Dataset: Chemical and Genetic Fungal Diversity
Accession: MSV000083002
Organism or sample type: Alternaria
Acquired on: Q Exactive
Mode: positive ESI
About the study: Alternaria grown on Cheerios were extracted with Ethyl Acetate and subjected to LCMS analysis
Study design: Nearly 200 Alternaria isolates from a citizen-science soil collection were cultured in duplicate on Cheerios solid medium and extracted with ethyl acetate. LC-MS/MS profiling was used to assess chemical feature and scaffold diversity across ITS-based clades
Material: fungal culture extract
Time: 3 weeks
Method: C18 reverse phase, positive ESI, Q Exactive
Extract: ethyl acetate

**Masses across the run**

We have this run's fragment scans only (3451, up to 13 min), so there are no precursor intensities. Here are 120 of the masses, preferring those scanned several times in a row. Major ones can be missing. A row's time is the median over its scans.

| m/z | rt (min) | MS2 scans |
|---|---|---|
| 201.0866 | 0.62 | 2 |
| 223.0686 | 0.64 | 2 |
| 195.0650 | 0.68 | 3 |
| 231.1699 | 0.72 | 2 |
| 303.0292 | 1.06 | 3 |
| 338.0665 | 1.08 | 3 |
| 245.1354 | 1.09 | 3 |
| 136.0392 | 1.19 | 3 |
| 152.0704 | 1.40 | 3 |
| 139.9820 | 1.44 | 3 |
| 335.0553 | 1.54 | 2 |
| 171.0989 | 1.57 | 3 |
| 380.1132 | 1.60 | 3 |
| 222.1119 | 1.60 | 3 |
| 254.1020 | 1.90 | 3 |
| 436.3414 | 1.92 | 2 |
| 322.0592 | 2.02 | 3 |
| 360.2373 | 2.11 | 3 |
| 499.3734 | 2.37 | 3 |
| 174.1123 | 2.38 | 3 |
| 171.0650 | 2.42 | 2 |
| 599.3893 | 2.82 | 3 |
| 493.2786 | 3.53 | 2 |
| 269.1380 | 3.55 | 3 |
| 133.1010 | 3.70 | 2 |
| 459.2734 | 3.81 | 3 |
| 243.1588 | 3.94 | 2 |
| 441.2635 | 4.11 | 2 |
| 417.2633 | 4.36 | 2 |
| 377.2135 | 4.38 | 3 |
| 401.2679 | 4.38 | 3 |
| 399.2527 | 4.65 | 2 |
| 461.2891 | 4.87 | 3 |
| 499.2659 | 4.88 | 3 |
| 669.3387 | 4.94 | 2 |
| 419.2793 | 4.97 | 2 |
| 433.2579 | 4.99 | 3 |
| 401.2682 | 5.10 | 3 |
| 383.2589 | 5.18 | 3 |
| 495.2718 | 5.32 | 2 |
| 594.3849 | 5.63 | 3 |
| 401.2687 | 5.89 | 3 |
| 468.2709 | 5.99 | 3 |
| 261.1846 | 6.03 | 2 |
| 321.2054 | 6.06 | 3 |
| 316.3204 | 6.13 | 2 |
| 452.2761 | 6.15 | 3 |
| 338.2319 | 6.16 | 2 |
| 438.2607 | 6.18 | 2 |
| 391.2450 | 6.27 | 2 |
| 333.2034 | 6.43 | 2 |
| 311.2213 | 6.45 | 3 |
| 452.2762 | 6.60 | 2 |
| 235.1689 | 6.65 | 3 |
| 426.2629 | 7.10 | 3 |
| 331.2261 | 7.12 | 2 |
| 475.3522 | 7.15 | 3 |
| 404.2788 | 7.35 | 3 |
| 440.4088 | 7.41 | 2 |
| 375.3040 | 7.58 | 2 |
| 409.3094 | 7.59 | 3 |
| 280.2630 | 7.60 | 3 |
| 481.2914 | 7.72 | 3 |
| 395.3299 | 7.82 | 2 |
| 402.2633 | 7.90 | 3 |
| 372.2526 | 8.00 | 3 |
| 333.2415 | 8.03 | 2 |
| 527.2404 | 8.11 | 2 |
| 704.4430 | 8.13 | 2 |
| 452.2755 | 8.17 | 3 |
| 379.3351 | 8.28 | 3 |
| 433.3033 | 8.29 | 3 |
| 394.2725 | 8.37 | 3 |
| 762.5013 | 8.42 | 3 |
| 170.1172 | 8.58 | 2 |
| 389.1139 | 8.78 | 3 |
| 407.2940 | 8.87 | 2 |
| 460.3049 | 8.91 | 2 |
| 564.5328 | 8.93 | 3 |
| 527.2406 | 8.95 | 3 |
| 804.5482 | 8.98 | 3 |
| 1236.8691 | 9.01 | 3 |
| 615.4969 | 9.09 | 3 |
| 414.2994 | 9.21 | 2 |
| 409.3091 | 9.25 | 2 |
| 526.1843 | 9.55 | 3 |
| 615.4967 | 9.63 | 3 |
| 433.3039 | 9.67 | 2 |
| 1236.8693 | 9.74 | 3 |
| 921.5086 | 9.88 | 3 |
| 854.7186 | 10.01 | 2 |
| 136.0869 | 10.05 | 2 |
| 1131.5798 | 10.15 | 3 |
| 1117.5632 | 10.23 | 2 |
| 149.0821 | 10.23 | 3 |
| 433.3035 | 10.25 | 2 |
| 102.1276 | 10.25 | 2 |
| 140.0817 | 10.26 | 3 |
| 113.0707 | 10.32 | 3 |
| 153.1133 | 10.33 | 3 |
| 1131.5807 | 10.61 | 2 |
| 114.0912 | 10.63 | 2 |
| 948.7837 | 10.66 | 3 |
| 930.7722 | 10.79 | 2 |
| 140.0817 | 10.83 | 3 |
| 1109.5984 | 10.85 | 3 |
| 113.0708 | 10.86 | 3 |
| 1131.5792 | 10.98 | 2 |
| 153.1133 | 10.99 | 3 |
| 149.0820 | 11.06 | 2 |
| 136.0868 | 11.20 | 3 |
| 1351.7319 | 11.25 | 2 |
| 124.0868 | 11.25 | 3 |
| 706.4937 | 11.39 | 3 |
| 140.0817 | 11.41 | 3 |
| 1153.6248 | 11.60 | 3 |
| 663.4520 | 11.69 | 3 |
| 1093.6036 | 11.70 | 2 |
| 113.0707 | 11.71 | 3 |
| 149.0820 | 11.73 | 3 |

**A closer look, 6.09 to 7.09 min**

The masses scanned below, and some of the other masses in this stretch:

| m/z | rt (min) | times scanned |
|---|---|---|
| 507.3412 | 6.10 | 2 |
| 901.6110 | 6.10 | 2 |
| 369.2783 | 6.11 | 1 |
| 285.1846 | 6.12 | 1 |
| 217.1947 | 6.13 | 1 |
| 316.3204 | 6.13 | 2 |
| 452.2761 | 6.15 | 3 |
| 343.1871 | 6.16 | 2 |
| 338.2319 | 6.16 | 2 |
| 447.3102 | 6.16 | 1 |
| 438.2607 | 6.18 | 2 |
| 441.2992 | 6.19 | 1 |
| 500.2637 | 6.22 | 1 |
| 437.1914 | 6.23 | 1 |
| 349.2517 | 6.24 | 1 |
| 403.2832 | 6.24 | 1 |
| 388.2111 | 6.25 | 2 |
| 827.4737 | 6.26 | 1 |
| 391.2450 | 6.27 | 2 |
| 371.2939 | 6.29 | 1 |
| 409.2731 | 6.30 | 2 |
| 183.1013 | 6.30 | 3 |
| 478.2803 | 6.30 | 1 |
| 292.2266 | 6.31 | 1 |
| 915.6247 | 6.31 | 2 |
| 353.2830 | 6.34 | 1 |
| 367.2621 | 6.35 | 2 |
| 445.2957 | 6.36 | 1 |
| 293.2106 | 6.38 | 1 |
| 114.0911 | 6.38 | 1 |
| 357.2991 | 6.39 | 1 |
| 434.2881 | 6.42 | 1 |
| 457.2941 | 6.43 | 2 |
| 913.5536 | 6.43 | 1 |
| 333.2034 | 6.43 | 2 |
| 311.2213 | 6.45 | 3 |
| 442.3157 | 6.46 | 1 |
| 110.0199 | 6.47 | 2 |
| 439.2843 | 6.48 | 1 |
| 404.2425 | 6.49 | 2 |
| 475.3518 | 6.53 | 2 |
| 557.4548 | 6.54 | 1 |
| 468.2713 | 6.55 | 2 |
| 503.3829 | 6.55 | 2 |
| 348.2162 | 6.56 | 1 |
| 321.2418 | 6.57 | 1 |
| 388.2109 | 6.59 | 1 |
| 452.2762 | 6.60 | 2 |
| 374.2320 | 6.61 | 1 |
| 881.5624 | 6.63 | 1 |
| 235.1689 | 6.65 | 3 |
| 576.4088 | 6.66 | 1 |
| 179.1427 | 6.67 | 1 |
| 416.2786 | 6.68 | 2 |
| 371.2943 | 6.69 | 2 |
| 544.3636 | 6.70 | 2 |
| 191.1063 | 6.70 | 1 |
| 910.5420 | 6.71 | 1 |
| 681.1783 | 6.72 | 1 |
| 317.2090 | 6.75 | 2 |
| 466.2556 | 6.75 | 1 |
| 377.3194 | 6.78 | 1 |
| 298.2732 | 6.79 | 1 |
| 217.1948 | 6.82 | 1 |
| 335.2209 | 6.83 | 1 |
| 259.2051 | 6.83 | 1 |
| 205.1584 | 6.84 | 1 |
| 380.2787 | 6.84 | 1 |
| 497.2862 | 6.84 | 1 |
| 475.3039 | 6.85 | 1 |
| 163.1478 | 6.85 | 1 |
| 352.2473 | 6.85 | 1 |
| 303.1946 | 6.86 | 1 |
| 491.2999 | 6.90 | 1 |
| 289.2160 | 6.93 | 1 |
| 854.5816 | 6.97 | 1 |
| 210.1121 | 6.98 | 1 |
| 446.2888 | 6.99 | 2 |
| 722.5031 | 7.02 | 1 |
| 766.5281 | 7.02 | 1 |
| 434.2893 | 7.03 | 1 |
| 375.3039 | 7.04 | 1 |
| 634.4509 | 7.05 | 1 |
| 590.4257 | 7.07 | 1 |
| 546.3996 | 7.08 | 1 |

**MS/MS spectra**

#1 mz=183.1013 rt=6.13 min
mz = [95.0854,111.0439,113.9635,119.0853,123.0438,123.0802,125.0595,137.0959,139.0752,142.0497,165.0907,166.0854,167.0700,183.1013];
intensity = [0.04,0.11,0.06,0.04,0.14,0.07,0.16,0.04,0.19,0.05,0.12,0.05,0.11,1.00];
Likely formula C10H14O3 ([M+H]+, ion C10H15O3+).
Annotated peaks:
183.1013 precursor
167.0700 C9H11O3+ loss of CH4
165.0907 C10H13O2+ loss of H2O
139.0752 C8H11O2+ loss of C2H4O
137.0959 C9H13O+ loss of CH2O2
125.0595 C7H9O2+ loss of C3H6O
123.0802 C8H11O+ loss of C2H4O2
123.0438 C7H7O2+ loss of C3H8O
119.0853 C9H11+ loss of CH2O2 + H2O
111.0439 C6H7O2+ loss of C4H8O
95.0854 C7H11+ loss of C3H4O3

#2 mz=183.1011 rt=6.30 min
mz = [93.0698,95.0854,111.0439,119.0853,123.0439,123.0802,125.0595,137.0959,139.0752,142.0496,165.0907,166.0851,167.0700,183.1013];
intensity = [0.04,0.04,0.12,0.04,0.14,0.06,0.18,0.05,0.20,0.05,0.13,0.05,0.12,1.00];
Likely formula C10H14O3 ([M+H]+, ion C10H15O3+).
Annotated peaks:
183.1013 precursor
167.0700 C9H11O3+ loss of CH4
165.0907 C10H13O2+ loss of H2O
139.0752 C8H11O2+ loss of C2H4O
137.0959 C9H13O+ loss of CH2O2
125.0595 C7H9O2+ loss of C3H6O
123.0802 C8H11O+ loss of C2H4O2
123.0439 C7H7O2+ loss of C3H8O
119.0853 C9H11+ loss of CH2O2 + H2O
111.0439 C6H7O2+ loss of C4H8O
95.0854 C7H11+ loss of C3H4O3
93.0698 C7H9+ loss of C3H6O3

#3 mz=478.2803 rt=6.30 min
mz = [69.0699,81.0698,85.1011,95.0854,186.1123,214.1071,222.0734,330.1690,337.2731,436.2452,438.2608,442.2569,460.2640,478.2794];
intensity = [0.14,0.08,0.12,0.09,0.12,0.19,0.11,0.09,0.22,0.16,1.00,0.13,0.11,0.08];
Tentative composition C26H40NO7+. This scan alone may not settle the call.
Annotated peaks:
478.2794 precursor
442.2569 C26H36NO5+ loss of 2 H2O
438.2608 C24H38O7+•
436.2452 C24H36O7+•
337.2731 C21H37O3+
330.1690 C19H24NO4+
214.1071 C10H16NO4+
186.1123 C9H16NO3+
95.0854 C7H11+
85.1011 C6H13+
81.0698 C6H9+
69.0699 C5H9+

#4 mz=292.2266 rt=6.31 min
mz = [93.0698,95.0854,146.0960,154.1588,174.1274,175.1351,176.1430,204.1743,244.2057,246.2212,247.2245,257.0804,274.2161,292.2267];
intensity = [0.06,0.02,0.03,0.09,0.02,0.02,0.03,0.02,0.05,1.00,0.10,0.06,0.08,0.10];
Ion formula C18H30NO2+; adduct and structure open.
Annotated peaks:
292.2267 precursor
274.2161 C18H28NO+ loss of H2O
246.2212 C17H28N+ loss of CH2O2
244.2057 C17H26N+ loss of CH4O2
154.1588 C10H20N+
93.0698 C7H9+

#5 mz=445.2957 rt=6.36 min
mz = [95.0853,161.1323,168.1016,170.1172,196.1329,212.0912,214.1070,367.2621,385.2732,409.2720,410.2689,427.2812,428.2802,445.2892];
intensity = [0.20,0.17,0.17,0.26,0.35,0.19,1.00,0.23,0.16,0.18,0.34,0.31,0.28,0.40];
Tentative composition C27H41O5+. This scan alone may not settle the call.

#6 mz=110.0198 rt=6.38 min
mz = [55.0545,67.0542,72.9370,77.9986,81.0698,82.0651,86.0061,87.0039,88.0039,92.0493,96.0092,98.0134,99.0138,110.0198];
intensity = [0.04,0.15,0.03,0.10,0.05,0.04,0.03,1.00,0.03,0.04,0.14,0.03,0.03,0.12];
Reads as inorganic or metal-containing ion. This scan alone may not settle the call.

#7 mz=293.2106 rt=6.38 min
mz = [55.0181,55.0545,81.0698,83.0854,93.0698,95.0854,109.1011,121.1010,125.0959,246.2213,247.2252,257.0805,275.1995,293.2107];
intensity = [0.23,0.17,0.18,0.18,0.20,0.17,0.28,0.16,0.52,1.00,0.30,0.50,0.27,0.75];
Ion formula C18H29O3+; adduct and structure open.
Annotated peaks:
293.2107 precursor
275.1995 C18H27O2+ loss of H2O
125.0959 C8H13O+
109.1011 C8H13+
95.0854 C7H11+
93.0698 C7H9+
83.0854 C6H11+
81.0698 C6H9+
55.0545 C4H7+
55.0181 C3H3O+

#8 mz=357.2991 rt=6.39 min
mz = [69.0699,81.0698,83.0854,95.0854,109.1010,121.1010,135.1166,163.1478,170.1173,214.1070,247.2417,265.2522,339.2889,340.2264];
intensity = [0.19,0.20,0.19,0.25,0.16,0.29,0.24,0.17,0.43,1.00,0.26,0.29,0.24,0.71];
Ion formula C21H41O4+; adduct and structure open. Class: Glycerolipids.
Annotated peaks:
339.2889 C21H39O3+ loss of H2O
265.2522 C18H33O+ loss of C3H8O3
247.2417 C18H31+
163.1478 C12H19+
135.1166 C10H15+
109.1010 C8H13+
95.0854 C7H11+
83.0854 C6H11+
81.0698 C6H9+
69.0699 C5H9+

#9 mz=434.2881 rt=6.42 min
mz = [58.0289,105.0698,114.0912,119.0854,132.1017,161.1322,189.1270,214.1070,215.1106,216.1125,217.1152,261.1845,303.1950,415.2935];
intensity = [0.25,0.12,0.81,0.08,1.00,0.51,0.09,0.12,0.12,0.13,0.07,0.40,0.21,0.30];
Tentative composition C25H40NO5+. This scan alone may not settle the call.
Annotated peaks:
303.1950 C19H27O3+
261.1845 C17H25O2+
214.1070 C10H16NO4+
189.1270 C13H17O+
161.1322 C12H17+
132.1017 C6H14NO2+
119.0854 C9H11+
114.0912 C6H12NO+
105.0698 C8H9+
58.0289 C2H4NO+

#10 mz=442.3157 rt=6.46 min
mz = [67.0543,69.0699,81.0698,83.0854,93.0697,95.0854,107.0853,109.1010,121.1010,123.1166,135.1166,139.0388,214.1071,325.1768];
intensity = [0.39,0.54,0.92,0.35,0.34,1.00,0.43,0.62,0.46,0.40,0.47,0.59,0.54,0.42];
Ion formula C24H44NO6+; adduct and structure open.
Annotated peaks:
214.1071 C10H16NO4+
139.0388 C7H7O3+
135.1166 C10H15+
123.1166 C9H15+
109.1010 C8H13+
107.0853 C8H11+
95.0854 C7H11+
93.0697 C7H9+
83.0854 C6H11+
81.0698 C6H9+
69.0699 C5H9+
67.0543 C5H7+

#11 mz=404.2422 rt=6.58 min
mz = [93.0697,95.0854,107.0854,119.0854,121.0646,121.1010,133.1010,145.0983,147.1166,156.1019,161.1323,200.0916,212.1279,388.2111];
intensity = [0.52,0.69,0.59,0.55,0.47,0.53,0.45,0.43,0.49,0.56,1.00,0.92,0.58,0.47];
Likely formula C23H33NO5 ([M+H]+, ion C23H34NO5+).
Annotated peaks:
388.2111 C22H30NO5+ loss of CH4
212.1279 C11H18NO3+
200.0916 C9H14NO4+
161.1323 C12H17+
156.1019 C8H14NO2+
147.1166 C11H15+
133.1010 C10H13+
121.0646 C8H9O+
119.0854 C9H11+
107.0854 C8H11+
95.0854 C7H11+
93.0697 C7H9+

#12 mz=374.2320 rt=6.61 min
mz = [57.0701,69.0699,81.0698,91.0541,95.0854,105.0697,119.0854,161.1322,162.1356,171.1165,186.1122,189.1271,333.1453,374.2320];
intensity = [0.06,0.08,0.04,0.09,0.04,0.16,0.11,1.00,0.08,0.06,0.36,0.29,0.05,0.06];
Ion formula C22H32NO4+; adduct and structure open.
Annotated peaks:
374.2320 precursor
189.1271 C13H17O+
186.1122 C9H16NO3+
171.1165 C13H15+
161.1322 C12H17+
119.0854 C9H11+
105.0697 C8H9+
95.0854 C7H11+
91.0541 C7H7+
81.0698 C6H9+
69.0699 C5H9+
57.0701 C4H9+

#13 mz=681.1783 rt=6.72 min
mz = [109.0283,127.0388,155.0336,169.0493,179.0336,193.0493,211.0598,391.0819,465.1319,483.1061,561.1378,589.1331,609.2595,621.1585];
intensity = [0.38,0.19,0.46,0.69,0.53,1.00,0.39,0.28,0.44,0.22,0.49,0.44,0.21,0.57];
Likely formula C34H32O15 ([M+H]+, ion C34H33O15+). Class: Benzopyrans.
Candidates for C34H32O15 [M+H]+, with the chance of each:
COC(=O)C12Oc3c(c(O)cc(C)c3-c3ccc4c(c3O)C(=O)C3C(=O)CC(C)C(O)C3(C(=O)OC)O4)C(=O)C1C(=O)CCC2OC(C)=O, p=20%
COC(=O)C12Oc3cc(C)c(-c4ccc(O)c5c4OC4(C(=O)OC)C(C(=O)CC(C)C4OC(C)=O)C5=O)c(O)c3C(=O)C1C(=O)CCC2O, p=11%
other, p=69%
Annotated peaks:
621.1585 C32H29O13+ loss of C2H4O2
589.1331 C31H25O12+ loss of C3H8O3
561.1378 C30H25O11+
483.1061 C28H19O8+
465.1319 C29H21O6+
391.0819 C22H15O7+
211.0598 C10H11O5+
193.0493 C10H9O4+
179.0336 C9H7O4+
169.0493 C8H9O4+
155.0336 C7H7O4+
127.0388 C6H7O3+
109.0283 C6H5O2+

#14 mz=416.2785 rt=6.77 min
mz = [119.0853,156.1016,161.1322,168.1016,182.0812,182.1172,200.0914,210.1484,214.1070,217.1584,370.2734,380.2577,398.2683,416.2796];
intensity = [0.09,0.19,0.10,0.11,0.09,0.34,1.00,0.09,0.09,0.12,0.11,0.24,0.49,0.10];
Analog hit: a known compound | CCC(C)c1c(O)c(C(=O)C2C3C(C)CC(C)CC3C=CC2C2(C)OC2C)c(O)n1C | [M+H]+ | delta -14.0157 | -CH2. (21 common, 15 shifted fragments) Formula C25H37NO4, [M+H]+. Likely change: one CH2 fewer (demethylated form or lower homolog). The scaffold is a hypothesis.
Annotated peaks:
416.2796 precursor
398.2683 C25H36NO3+ loss of H2O
380.2577 C25H34NO2+ loss of 2 H2O
370.2734 C24H36NO2+ loss of CH2O2
217.1584 C15H21O+
214.1070 C10H16NO4+
210.1484 C12H20NO2+
200.0914 C9H14NO4+
182.1172 C10H16NO2+
182.0812 C9H12NO3+
168.1016 C9H14NO2+
161.1322 C12H17+
156.1016 C8H14NO2+
119.0853 C9H11+

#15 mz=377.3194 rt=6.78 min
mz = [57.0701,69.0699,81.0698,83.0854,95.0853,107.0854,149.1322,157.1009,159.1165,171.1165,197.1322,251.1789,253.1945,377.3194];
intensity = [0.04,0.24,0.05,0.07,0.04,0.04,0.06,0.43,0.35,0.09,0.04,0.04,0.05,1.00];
Ion formula C28H41+; adduct and structure open.
Candidates for C28H44O2 [M+H-2H2O]+, with the chance of each:
CC1=C(C=CC2=CCCC3(C)C2CCC3C(C)C=CC(C)C(C)C)CC(O)CC1O, p=6%
CC(C)C(C)C=CC(C)C1CCC2C3=C(CCC21C)C1(C)CCC(O)CC1(O)C=C3 (in silico), p=5%
other, p=89%
Annotated peaks:
377.3194 precursor
253.1945 C19H25+
251.1789 C19H23+
197.1322 C15H17+
171.1165 C13H15+
159.1165 C12H15+
157.1009 C12H13+
149.1322 C11H17+
107.0854 C8H11+
95.0853 C7H11+
83.0854 C6H11+
81.0698 C6H9+
69.0699 C5H9+
57.0701 C4H9+

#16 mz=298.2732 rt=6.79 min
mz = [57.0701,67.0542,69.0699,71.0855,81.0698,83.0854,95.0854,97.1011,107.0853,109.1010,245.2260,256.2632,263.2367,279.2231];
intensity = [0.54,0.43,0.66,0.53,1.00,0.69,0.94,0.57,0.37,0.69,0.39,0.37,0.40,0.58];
Ion formula C18H36NO2+; adduct and structure open.
Annotated peaks:
263.2367 C18H31O+ loss of H2O + NH3
256.2632 C16H34NO+ loss of C2H2O
245.2260 C18H29+ loss of 2 H2O + NH3
109.1010 C8H13+
107.0853 C8H11+
97.1011 C7H13+
95.0854 C7H11+
83.0854 C6H11+
81.0698 C6H9+
71.0855 C5H11+
69.0699 C5H9+
67.0542 C5H7+
57.0701 C4H9+

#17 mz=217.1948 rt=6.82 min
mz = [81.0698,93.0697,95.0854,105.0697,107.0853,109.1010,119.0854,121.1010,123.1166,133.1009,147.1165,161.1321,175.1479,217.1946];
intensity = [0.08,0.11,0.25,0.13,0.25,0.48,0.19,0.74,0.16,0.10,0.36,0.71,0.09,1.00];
Ion formula C16H25+; adduct and structure open.
Annotated peaks:
217.1946 precursor
175.1479 C13H19+ loss of C3H6
161.1321 C12H17+ loss of C4H8
147.1165 C11H15+ loss of C5H10
133.1009 C10H13+ loss of C6H12
123.1166 C9H15+ loss of C7H10
119.0854 C9H11+ loss of C7H14
109.1010 C8H13+
107.0853 C8H11+
105.0697 C8H9+
95.0854 C7H11+
93.0697 C7H9+
81.0698 C6H9+

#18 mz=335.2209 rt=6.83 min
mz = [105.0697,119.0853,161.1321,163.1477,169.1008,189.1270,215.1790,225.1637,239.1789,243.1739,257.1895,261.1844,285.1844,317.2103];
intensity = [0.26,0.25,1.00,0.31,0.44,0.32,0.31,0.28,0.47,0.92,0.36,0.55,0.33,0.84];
Ion formula C20H31O4+; adduct and structure open.
Annotated peaks:
317.2103 C20H29O3+ loss of H2O
285.1844 C19H25O2+
261.1844 C17H25O2+ loss of C3H6O2
257.1895 C18H25O+ loss of C2H6O3
243.1739 C17H23O+ loss of C3H8O3
239.1789 C18H23+
225.1637 C17H21+
215.1790 C16H23+
189.1270 C13H17O+
169.1008 C13H13+
163.1477 C12H19+
161.1321 C12H17+
119.0853 C9H11+
105.0697 C8H9+

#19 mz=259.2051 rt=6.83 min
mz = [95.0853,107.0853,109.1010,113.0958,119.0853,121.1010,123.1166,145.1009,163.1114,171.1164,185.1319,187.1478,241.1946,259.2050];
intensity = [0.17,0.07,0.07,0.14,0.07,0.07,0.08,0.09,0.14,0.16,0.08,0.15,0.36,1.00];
Ion formula C18H27O+; adduct and structure open.
Annotated peaks:
259.2050 precursor
241.1946 C18H25+ loss of H2O
187.1478 C14H19+ loss of C4H8O
185.1319 C14H17+ loss of C4H10O
171.1164 C13H15+ loss of C5H12O
163.1114 C11H15O+ loss of C7H12
145.1009 C11H13+
123.1166 C9H15+
119.0853 C9H11+
113.0958 C7H13O+
109.1010 C8H13+
107.0853 C8H11+
95.0853 C7H11+

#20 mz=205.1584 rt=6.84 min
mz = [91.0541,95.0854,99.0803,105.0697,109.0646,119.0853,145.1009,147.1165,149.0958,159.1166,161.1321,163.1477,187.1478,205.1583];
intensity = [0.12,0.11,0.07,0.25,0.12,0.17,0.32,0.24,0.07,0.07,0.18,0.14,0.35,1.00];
Ion formula C14H21O+; adduct and structure open.
Annotated peaks:
205.1583 precursor
187.1478 C14H19+ loss of H2O
163.1477 C12H19+ loss of C2H2O
161.1321 C12H17+ loss of C2H4O
159.1166 C12H15+ loss of C2H6O
149.0958 C10H13O+ loss of C4H8
147.1165 C11H15+ loss of C3H6O
145.1009 C11H13+ loss of C3H8O
119.0853 C9H11+ loss of C5H10O
109.0646 C7H9O+ loss of C7H12
105.0697 C8H9+
99.0803 C6H11O+
95.0854 C7H11+
91.0541 C7H7+

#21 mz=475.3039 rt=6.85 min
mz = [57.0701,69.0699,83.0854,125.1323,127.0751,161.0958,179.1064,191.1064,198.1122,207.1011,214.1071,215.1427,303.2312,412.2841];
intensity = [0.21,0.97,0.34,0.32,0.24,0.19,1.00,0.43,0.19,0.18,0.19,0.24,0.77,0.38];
Ion formula C28H43O6+; adduct and structure open.
Annotated peaks:
303.2312 C20H31O2+
215.1427 C15H19O+
207.1011 C12H15O3+
191.1064 C12H15O2+
179.1064 C11H15O2+
161.0958 C11H13O+
127.0751 C7H11O2+
125.1323 C9H17+
83.0854 C6H11+
69.0699 C5H9+
57.0701 C4H9+

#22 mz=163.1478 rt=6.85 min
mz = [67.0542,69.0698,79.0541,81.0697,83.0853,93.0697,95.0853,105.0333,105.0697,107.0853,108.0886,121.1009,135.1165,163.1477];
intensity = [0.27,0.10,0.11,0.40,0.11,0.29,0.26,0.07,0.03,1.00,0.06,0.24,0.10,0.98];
Ion formula C12H19+; adduct and structure open.
Annotated peaks:
163.1477 precursor
135.1165 C10H15+ loss of C2H4
107.0853 C8H11+ loss of C4H8
95.0853 C7H11+ loss of C5H8
93.0697 C7H9+ loss of C5H10
83.0853 C6H11+ loss of C6H8
81.0697 C6H9+ loss of C6H10
79.0541 C6H7+ loss of C6H12
69.0698 C5H9+ loss of C7H10
67.0542 C5H7+ loss of C7H12

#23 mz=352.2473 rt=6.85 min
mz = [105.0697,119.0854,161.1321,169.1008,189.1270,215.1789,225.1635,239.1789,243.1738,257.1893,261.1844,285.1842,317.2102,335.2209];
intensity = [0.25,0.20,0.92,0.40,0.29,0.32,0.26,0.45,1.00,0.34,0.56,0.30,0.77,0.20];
Likely formula C20H30O4 ([M+NH4]+, ion C20H34NO4+).
Annotated peaks:
335.2209 C20H31O4+ loss of NH3
317.2102 C20H29O3+ loss of H2O + NH3
285.1842 C19H25O2+
261.1844 C17H25O2+ loss of C3H9NO2
257.1893 C18H25O+
243.1738 C17H23O+
239.1789 C18H23+
225.1635 C17H21+
215.1789 C16H23+
189.1270 C13H17O+
169.1008 C13H13+
161.1321 C12H17+
119.0854 C9H11+
105.0697 C8H9+

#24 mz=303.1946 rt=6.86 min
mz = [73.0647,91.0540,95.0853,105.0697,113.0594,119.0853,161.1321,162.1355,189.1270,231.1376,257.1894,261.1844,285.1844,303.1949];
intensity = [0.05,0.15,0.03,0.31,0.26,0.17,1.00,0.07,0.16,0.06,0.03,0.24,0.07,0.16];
Ion formula C19H27O3+; adduct and structure open.
Annotated peaks:
303.1949 precursor
285.1844 C19H25O2+ loss of H2O
261.1844 C17H25O2+ loss of C2H2O
231.1376 C15H19O2+ loss of C4H8O
189.1270 C13H17O+
161.1321 C12H17+
119.0853 C9H11+
113.0594 C6H9O2+
105.0697 C8H9+
91.0540 C7H7+
73.0647 C4H9O+

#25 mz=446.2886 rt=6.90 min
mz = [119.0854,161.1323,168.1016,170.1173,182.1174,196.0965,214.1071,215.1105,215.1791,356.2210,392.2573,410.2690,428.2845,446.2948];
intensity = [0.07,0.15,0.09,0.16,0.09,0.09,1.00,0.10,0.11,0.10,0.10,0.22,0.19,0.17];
Level 3: related to the [M+H]+ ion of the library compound, CCC(C)c1c(O)c(C(=O)C2C3C(C)CC(C)CC3C=CC2C2(C)OC2C)c(O)n1C, with +O (+15.9949 Da). (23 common, 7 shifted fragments) That gives C26H39NO5 ([M+H]+). The scaffold is a hypothesis.
Annotated peaks:
410.2690 C26H36NO3+ loss of 2 H2O
356.2210 C22H30NO3+ loss of C4H10O2
215.1791 C16H23+
214.1071 C10H16NO4+
196.0965 C10H14NO3+
182.1174 C10H16NO2+
170.1173 C9H16NO2+
168.1016 C9H14NO2+
161.1323 C12H17+
119.0854 C9H11+

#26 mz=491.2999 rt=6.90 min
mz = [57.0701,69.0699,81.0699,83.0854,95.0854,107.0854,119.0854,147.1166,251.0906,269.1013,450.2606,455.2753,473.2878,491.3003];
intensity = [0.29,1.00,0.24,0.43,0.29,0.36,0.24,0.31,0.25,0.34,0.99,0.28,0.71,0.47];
Ion formula C28H43O7+; adduct and structure open.
Annotated peaks:
491.3003 precursor
473.2878 C28H41O6+ loss of H2O
450.2606 C25H38O7+•
269.1013 C13H17O6+
251.0906 C13H15O5+
147.1166 C11H15+
119.0854 C9H11+
107.0854 C8H11+
95.0854 C7H11+
83.0854 C6H11+
81.0699 C6H9+
69.0699 C5H9+
57.0701 C4H9+

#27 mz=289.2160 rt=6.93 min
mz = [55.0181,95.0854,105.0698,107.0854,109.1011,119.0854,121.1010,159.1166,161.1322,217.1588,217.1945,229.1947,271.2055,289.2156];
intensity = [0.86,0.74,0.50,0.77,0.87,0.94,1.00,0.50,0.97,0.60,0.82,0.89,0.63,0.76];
Ion formula C19H29O2+; adduct and structure open.
Annotated peaks:
289.2156 precursor
271.2055 C19H27O+ loss of H2O
229.1947 C17H25+ loss of C2H4O2
217.1945 C16H25+ loss of C3H4O2
217.1588 C15H21O+ loss of C4H8O
161.1322 C12H17+
159.1166 C12H15+
119.0854 C9H11+
109.1011 C8H13+
107.0854 C8H11+
105.0698 C8H9+
95.0854 C7H11+
55.0181 C3H3O+

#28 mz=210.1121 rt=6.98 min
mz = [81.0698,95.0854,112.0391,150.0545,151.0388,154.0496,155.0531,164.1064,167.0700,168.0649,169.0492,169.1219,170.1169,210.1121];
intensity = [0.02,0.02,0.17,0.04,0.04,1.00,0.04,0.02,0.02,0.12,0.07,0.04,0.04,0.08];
Ion formula C11H16NO3+; adduct and structure open.
Annotated peaks:
210.1121 precursor
168.0649 C8H10NO3+ loss of C3H6
154.0496 C7H8NO3+ loss of C4H8
151.0388 C8H7O3+ loss of C3H9N
150.0545 C8H8NO2+ loss of C3H8O
112.0391 C5H6NO2+ loss of C6H10O

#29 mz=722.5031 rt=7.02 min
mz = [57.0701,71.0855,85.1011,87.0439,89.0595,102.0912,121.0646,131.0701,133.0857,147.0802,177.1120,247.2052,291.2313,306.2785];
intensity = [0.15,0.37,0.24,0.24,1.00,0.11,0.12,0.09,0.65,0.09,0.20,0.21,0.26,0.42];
Ion formula C37H72NO12+; adduct and structure open. Class: Phenol ethers.
Annotated peaks:
306.2785 C20H36NO+
291.2313 C19H31O2+
247.2052 C17H27O+
177.1120 C8H17O4+
147.0802 C10H11O+
133.0857 C6H13O3+
131.0701 C6H11O3+
121.0646 C8H9O+
89.0595 C4H9O2+
87.0439 C4H7O2+
85.1011 C6H13+
71.0855 C5H11+
57.0701 C4H9+

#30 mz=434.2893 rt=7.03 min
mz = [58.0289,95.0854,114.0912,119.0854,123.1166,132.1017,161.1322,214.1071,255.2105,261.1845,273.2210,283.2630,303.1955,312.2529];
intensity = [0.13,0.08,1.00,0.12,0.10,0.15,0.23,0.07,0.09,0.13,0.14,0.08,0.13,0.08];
Tentative composition C25H40NO5+.
Annotated peaks:
312.2529 C18H34NO3+
303.1955 C19H27O3+
283.2630 C18H35O2+
273.2210 C19H29O+
261.1845 C17H25O2+
255.2105 C19H27+
214.1071 C10H16NO4+
161.1322 C12H17+
132.1017 C6H14NO2+
123.1166 C9H15+
119.0854 C9H11+
114.0912 C6H12NO+
95.0854 C7H11+
58.0289 C2H4NO+

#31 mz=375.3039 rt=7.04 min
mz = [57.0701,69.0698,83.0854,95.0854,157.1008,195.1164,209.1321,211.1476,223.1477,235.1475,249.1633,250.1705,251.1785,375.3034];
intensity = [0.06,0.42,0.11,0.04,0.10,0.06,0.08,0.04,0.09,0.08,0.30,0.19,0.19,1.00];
Ion formula C28H39+; adduct and structure open.
Annotated peaks:
375.3034 precursor
251.1785 C19H23+
250.1705 C19H22+•
249.1633 C19H21+
235.1475 C18H19+
223.1477 C17H19+
211.1476 C16H19+
209.1321 C16H17+
195.1164 C15H15+
157.1008 C12H13+
95.0854 C7H11+
83.0854 C6H11+
69.0698 C5H9+
57.0701 C4H9+

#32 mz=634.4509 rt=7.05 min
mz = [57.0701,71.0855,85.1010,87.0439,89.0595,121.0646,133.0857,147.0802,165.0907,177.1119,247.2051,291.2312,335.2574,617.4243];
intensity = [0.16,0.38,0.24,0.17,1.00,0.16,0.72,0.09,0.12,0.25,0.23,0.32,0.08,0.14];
Nonoxynol-9, C33H60O10, [M+NH4]+, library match (level 2). SMILES CCCCCCCCCc1ccc(OCCOCCOCCOCCOCCOCCOCCOCCOCCO)cc1. Compound class: Benzenoids / Phenol ethers.
Annotated peaks:
617.4243 C33H61O10+ loss of NH3
335.2574 C21H35O3+ (*CCOCCOCCOc1ccc(CCCCCCCCC)cc1)
291.2312 C19H31O2+ (*CCOCCOc1ccc(CCCCCCCCC)cc1)
247.2051 C17H27O+ (*CCOc1ccc(CCCCCCCCC)cc1)
177.1119 C8H17O4+ (*CCOCCOCCOCCO)
165.0907 C10H13O2+
147.0802 C10H11O+
133.0857 C6H13O3+ (*CCOCCOCCO)
121.0646 C8H9O+
89.0595 C4H9O2+ (*CCOCCO)
87.0439 C4H7O2+
85.1010 C6H13+ (*CCCCCC)
71.0855 C5H11+ (*CCCCC)
57.0701 C4H9+ (*CCCC)

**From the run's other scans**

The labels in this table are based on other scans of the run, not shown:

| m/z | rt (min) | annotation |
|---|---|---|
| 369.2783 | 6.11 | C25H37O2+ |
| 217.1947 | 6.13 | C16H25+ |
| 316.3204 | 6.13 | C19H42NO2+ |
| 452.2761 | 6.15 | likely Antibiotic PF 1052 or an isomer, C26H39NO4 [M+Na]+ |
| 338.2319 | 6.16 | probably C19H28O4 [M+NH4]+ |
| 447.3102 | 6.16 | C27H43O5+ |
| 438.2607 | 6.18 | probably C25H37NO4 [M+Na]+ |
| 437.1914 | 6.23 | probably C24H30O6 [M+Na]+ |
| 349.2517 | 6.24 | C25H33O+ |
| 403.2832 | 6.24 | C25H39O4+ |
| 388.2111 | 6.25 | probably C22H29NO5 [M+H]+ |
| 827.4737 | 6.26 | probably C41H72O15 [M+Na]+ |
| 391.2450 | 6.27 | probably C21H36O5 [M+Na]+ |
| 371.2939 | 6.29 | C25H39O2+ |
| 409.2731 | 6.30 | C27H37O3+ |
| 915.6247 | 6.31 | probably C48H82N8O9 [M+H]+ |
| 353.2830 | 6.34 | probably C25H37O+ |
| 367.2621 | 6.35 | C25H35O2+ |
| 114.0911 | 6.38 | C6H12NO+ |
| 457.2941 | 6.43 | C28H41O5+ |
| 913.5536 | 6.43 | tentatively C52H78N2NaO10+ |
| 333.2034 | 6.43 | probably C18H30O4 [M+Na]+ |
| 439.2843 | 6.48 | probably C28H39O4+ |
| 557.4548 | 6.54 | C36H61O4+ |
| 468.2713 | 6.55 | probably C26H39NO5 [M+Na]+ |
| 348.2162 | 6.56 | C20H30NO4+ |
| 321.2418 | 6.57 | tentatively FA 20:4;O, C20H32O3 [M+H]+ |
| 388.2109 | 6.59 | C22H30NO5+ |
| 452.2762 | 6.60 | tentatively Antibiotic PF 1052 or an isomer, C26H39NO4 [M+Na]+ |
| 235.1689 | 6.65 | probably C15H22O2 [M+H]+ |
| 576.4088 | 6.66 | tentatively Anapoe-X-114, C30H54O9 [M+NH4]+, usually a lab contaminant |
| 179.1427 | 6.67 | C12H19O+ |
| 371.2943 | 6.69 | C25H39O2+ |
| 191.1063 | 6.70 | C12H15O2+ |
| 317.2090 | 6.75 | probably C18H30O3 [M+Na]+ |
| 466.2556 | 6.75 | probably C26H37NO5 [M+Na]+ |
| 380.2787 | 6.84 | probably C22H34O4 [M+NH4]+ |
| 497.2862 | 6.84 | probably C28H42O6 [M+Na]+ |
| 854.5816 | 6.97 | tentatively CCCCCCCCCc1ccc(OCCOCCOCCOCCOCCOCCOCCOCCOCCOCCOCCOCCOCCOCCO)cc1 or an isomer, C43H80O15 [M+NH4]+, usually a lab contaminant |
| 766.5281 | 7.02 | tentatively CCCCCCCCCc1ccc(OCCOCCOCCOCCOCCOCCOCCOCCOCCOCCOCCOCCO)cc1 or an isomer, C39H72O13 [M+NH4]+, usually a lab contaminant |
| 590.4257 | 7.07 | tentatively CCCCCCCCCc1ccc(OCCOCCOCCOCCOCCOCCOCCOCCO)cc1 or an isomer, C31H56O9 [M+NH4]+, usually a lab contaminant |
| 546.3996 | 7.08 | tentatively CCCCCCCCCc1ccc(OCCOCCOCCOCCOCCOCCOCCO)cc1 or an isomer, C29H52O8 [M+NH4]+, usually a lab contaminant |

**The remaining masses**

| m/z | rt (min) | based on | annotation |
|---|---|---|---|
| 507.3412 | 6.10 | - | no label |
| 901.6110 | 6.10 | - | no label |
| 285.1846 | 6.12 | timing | probably [M+H-2H2O]+ of the molecule that gives 338.2319 (C19H28O4) |
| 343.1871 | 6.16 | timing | probably [M+Na]+ of the molecule that gives 338.2319 (C19H28O4) |
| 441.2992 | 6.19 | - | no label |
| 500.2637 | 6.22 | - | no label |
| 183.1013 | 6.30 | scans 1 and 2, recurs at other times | probably C10H14O3 [M+H]+ (perhaps background, or a peak's tail) |
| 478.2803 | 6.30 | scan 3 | tentatively C26H40NO7+ |
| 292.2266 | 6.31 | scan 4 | C18H30NO2+ |
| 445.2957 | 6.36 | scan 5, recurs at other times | tentatively C27H41O5+ (perhaps background, or a peak's tail) |
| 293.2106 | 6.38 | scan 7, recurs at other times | C18H29O3+ (perhaps background, or a peak's tail) |
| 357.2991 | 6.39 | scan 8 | C21H41O4+ |
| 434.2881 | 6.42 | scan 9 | tentatively C25H40NO5+ |
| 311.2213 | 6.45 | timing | probably [M+H]+ of the molecule that gives 333.2034 (C18H30O4) |
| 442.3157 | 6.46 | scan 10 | C24H44NO6+ |
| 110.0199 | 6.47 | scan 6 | probably an inorganic or metal-containing ion |
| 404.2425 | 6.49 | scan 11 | probably C23H33NO5 [M+H]+ |
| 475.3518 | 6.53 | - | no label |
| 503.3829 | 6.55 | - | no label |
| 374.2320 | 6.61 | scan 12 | C22H32NO4+ |
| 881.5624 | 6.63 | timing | probably [2M+Na]+ of the molecule that gives 452.2762 (tentatively Antibiotic PF 1052 or an isomer) |
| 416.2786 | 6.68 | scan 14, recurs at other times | probably C25H37NO4 [M+H]+ (perhaps background, or a peak's tail) |
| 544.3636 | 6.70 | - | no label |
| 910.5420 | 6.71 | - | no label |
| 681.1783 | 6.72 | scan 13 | probably C34H32O15 [M+H]+ |
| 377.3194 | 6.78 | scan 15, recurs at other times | C28H41+ (perhaps background, or a peak's tail) |
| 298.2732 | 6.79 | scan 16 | C18H36NO2+ |
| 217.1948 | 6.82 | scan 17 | C16H25+ |
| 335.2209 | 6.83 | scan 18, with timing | probably [M+H]+ of the molecule that gives 352.2473 (C20H30O4) |
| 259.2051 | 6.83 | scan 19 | C18H27O+ |
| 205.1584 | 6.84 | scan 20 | C14H21O+ |
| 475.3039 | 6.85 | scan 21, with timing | probably [M+H]+ of the molecule that gives 497.2862 (C28H42O6) |
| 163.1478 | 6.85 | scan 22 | C12H19+ |
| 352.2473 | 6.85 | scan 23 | probably C20H30O4 [M+NH4]+ |
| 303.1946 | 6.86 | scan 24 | C19H27O3+ |
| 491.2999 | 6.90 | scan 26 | C28H43O7+ |
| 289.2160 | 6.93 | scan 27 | C19H29O2+ |
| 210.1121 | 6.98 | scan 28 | C11H16NO3+ |
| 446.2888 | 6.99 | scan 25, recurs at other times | probably C26H39NO5 [M+H]+ (perhaps background, or a peak's tail) |
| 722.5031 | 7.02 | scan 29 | C37H72NO12+, in a PEG-type series, so probably a contaminant |
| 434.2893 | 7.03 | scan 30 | tentatively C25H40NO5+ |
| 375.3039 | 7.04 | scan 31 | C28H39+ |
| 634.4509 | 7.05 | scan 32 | putatively Nonoxynol-9, C33H60O10 [M+NH4]+, usually a lab contaminant |

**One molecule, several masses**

- At 6.16 min, 3 masses probably come from one molecule, C19H28O4: 338.2319 [M+NH4]+, 343.1871 [M+Na]+ and 285.1846 [M+H-2H2O]+.
- At 6.43 min, 2 masses probably come from one molecule, C18H30O4: 333.2034 [M+Na]+ and 311.2213 [M+H]+.
- At 6.60 min, 2 masses probably come from one molecule, tentatively Antibiotic PF 1052 or an isomer (C26H39NO4): 452.2762 [M+Na]+ and 881.5624 [2M+Na]+.
- At 6.84 min, 2 masses probably come from one molecule, C28H42O6: 497.2862 [M+Na]+ and 475.3039 [M+H]+.
- At 6.85 min, 2 masses probably come from one molecule, C20H30O4: 352.2473 [M+NH4]+ and 335.2209 [M+H]+.